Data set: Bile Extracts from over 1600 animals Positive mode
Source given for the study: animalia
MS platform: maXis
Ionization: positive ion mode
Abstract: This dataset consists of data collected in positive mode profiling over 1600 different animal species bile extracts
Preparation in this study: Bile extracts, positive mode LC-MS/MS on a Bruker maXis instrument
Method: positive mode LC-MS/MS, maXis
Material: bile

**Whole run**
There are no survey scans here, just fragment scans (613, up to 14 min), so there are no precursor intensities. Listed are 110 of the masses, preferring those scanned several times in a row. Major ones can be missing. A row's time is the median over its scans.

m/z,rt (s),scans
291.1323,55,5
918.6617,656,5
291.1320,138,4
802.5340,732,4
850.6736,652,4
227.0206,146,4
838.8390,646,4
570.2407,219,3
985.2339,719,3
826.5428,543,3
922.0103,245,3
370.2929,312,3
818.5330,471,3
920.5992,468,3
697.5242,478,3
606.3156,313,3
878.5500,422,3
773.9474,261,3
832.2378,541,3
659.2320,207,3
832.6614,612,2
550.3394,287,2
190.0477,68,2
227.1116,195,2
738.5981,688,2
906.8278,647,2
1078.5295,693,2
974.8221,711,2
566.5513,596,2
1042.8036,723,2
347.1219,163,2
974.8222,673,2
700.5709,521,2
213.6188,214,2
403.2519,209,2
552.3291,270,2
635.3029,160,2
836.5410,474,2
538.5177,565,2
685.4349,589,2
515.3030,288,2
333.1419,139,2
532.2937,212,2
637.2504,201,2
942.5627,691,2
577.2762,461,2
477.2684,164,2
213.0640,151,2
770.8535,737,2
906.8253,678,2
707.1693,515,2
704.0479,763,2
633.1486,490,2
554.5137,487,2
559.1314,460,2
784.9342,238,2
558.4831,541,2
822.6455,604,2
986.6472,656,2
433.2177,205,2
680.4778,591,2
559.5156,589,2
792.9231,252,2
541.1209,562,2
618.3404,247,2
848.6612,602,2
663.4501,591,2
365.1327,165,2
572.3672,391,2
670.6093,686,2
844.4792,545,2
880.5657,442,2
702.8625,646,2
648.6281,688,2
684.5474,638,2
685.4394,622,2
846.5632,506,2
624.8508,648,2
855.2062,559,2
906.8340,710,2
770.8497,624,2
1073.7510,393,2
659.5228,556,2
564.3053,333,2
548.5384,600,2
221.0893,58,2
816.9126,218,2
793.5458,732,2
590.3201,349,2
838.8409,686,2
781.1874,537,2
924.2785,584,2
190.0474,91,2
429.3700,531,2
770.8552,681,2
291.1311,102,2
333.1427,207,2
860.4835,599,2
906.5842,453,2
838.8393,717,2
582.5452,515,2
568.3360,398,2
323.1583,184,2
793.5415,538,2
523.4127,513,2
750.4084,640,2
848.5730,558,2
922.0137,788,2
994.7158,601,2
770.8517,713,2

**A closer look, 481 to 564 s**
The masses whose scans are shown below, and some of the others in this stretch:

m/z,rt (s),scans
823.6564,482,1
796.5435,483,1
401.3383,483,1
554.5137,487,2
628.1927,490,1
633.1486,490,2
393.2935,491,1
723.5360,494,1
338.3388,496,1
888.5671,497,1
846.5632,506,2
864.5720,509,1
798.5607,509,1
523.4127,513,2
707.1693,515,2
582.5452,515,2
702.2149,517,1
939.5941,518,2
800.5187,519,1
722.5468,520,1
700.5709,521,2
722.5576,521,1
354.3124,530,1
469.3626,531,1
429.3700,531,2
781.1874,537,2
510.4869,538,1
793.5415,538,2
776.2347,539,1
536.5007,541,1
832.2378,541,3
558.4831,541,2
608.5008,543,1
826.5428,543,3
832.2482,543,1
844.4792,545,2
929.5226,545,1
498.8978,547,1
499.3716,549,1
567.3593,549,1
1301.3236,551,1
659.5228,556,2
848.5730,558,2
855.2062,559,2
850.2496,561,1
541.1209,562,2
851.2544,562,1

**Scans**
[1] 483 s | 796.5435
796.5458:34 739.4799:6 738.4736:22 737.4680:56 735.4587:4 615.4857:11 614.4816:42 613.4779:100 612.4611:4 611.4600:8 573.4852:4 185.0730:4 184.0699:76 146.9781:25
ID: A weak lead: PC 34:2;O, C42H80NO9P, [M+Na]+.
Annotated peaks: 737.4680 C39H71NaO9P+ (C3H9N lost); 796.5458 C42H80NNaO9P+ precursor

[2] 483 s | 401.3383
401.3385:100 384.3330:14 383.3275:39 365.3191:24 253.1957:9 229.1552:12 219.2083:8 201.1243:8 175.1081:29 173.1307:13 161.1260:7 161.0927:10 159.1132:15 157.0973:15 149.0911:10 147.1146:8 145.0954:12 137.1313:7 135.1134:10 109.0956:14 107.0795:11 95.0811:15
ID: The ion is C27H45O2+.

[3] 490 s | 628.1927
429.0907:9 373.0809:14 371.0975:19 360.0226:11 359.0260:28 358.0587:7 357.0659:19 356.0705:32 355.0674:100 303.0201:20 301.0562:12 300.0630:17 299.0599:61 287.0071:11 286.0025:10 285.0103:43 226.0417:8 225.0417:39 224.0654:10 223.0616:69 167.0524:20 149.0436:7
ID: Reads as siloxane background ion.

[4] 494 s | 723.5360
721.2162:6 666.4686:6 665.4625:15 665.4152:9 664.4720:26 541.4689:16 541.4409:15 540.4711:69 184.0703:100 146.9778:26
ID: The ion is C39H77N2NaO6P+.

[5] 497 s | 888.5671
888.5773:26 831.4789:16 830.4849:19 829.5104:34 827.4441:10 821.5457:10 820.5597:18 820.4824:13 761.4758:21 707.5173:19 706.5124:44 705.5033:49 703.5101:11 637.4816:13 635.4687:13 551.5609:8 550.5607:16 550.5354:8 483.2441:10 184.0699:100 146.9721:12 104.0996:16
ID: Best ion formula, uncertain: C48H84NNaO10P+. Another ion of the same compound would help confirm this.
Annotated peaks: 830.4849 C44H74NNaO10P+ (C4H10 lost); 888.5773 C48H84NNaO10P+ precursor

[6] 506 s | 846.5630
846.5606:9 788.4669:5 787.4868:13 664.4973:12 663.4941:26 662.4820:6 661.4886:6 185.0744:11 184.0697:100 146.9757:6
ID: Best ion formula, uncertain: C48H81NO9P+. Another ion of the same compound would help confirm this.

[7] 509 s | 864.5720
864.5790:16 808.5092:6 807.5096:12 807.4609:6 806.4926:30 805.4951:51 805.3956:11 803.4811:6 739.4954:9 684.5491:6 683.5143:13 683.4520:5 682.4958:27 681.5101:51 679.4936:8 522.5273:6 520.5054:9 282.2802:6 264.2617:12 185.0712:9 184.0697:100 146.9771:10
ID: Ion C48H83NO10P+, likely [M+H]+ of C48H82NO10P; structure open. Likely class: Glycerophospholipids.
Annotated peaks: 282.2802 C18H36NO+; 520.5054 C34H66NO2+; 739.4954 C41H72O9P+; 805.4951 C45H74O10P+ (C3H9N lost); 806.4926 C44H73NO10P+ (C4H10 lost); 807.5096 C45H76O10P+ (C3H7N lost); 808.5092 C44H75NO10P+ (C4H8 lost); 864.5790 C48H83NO10P+ precursor

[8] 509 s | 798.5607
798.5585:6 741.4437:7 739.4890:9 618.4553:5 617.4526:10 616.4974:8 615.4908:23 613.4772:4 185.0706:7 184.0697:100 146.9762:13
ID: Best ion formula, uncertain: C44H81NO9P+. A better scan would help confirm this.

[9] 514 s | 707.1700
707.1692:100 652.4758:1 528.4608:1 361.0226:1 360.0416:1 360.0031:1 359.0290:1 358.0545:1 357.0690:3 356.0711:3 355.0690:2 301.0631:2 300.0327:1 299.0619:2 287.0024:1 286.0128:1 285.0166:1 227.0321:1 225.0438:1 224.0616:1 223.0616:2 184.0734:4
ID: Reads as siloxane background ion. A better scan would help confirm this.

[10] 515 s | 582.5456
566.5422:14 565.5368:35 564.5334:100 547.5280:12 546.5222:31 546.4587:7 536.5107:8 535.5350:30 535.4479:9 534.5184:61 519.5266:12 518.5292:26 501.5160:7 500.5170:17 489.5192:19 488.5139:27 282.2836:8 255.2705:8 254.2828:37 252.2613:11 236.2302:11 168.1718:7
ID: Probably Cer 36:1;O3, C36H71NO4, as [M+H]+.
Annotated peaks: 254.2828 C17H36N+; 488.5139 C34H66N+ (C2H6O4 lost); 500.5170 C35H66N+; 518.5292 C35H68NO+ (CH2O2 + H2O lost); 534.5184 C35H68NO2+ (CH4O2 lost); 546.5222 C36H68NO2+ (2 H2O lost); 564.5334 C36H70NO3+ (H2O lost)

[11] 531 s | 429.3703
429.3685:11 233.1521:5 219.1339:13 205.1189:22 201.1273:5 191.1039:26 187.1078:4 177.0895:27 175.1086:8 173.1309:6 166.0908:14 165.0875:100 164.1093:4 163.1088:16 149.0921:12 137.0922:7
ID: The ion is C29H49O2+. A better scan would help confirm this. Much of the strong signal is not assigned to this ion.

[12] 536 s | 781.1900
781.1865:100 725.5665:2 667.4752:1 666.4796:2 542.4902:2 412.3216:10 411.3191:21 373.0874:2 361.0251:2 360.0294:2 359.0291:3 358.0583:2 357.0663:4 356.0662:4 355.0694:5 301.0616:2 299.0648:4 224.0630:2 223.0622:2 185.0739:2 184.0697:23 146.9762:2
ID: Reads as siloxane background ion. A better scan would help confirm this.

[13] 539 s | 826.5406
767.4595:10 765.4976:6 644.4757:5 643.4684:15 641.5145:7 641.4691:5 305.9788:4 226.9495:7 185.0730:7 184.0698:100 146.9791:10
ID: The ion is C46H78NNaO8P+. A better scan would help confirm this.
Annotated peaks: 767.4595 C43H69NaO8P+ (C3H9N lost)

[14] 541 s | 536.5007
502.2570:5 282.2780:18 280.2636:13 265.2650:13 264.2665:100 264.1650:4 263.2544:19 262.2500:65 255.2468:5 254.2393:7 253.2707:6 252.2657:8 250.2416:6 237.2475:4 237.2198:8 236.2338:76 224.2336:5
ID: ceramide; Cer 34:2;O2; C34H65NO3; [M+H]+.
Annotated peaks: 237.2198 C16H29O+; 252.2657 C17H34N+; 262.2500 C18H32N+; 264.2665 C18H34N+; 280.2636 C18H34NO+; 282.2780 C18H36NO+

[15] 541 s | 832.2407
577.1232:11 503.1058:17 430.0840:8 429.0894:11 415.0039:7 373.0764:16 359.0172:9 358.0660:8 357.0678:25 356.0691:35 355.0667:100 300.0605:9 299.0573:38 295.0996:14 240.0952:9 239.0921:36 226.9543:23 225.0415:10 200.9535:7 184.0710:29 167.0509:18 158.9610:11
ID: Reads as siloxane background ion. A better scan would help confirm this.

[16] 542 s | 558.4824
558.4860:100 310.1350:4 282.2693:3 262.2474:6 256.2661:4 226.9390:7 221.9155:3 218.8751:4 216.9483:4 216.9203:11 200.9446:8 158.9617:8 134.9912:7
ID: Appears at about the same time as scan 14, and together they fit one molecule, C34H65NO3, as [M+H]+ there and [M+Na]+ here. Going by this scan only: Best ion formula, uncertain: C36H64NO3+. A better scan would help confirm this.

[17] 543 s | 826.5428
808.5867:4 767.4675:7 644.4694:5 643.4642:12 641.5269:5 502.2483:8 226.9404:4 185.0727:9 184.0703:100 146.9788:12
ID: Best ion formula, uncertain: C48H77NO8P+. A better scan would help confirm this.

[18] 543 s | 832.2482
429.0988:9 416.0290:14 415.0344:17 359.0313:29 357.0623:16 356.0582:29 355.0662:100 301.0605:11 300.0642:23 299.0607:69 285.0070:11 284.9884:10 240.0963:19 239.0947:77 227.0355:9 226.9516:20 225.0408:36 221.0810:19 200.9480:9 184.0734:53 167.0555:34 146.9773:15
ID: Reads as siloxane background ion.

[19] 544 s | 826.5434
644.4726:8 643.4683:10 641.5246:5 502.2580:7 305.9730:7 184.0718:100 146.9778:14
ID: A weak lead: PC 40:9;O, C48H78NO9P, [M+H-H2O]+. A better scan would help confirm this.
Annotated peaks: 502.2580 C24H41NO8P+

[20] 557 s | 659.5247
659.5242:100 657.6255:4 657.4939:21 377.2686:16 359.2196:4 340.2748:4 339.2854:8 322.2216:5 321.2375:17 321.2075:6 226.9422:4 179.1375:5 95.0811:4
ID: The ion is C39H72NaO6+. A better scan would help confirm this.
Annotated peaks: 321.2075 C19H29O4+; 321.2375 C18H34NaO3+; 339.2854 C19H40NaO3+; 659.5242 C39H72NaO6+ precursor

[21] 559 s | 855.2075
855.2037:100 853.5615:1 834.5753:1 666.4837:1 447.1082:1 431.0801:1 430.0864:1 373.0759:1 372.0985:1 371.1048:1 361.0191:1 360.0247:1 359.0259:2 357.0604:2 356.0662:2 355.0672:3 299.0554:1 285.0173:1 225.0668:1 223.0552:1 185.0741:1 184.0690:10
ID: Best ion formula, uncertain: C42H40NaO18+. A better scan would help confirm this.
Annotated peaks: 355.0672 C15H15O10+; 359.0259 C13H11O12+; 855.2037 C42H40NaO18+ precursor

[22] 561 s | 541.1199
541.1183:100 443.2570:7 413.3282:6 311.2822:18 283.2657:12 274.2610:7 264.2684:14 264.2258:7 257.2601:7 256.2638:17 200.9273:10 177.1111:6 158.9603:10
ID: Reads as siloxane background ion. A better scan would help confirm this.

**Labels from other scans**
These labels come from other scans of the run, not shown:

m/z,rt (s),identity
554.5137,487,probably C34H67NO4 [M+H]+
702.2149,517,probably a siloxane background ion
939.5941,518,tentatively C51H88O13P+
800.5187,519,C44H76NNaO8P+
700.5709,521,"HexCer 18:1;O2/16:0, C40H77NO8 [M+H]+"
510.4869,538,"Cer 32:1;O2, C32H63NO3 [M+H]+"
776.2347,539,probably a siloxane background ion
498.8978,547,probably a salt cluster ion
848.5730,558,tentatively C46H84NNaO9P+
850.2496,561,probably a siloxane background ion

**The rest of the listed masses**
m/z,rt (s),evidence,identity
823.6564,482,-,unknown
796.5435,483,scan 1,"tentatively PC 34:2;O, C42H80NO9P [M+Na]+"
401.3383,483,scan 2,probably C27H45O2+
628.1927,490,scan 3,probably a siloxane background ion
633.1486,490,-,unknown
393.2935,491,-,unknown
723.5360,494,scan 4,probably C39H77N2NaO6P+
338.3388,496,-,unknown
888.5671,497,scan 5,tentatively C48H84NNaO10P+
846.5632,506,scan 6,tentatively C48H81NO9P+
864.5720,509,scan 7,probably C48H82NO10P [M+H]+
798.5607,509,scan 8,tentatively C44H81NO9P+
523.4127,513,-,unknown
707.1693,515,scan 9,probably a siloxane background ion
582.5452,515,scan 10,"likely Cer 36:1;O3, C36H71NO4 [M+H]+"
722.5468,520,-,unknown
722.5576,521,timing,probably [M+Na]+ of the molecule that gives 700.5709 (HexCer 18:1;O2/16:0)
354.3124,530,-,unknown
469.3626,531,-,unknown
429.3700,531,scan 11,probably C29H49O2+ (the spectrum may be mixed)
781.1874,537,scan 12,probably a siloxane background ion
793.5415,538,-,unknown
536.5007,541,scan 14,"Cer 34:2;O2, C34H65NO3 [M+H]+"
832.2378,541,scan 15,probably a siloxane background ion
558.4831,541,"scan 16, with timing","tentatively C36H64NO3+, though it may just be [M+Na]+ of the molecule that gives 536.5007 (Cer 34:2;O2)"
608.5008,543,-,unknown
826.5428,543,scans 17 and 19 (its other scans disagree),"tentatively PC 40:9;O, C48H78NO9P [M+H-H2O]+"
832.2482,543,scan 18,probably a siloxane background ion
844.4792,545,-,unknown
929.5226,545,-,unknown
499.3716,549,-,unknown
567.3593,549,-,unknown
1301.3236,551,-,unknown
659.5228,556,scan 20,probably C39H72NaO6+
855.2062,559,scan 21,tentatively C42H40NaO18+
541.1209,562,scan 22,probably a siloxane background ion
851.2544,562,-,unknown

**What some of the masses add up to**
- At 521 s, 2 masses probably come from one molecule, HexCer 18:1;O2/16:0 (C40H77NO8): 700.5709 [M+H]+ and 722.5576 [M+Na]+.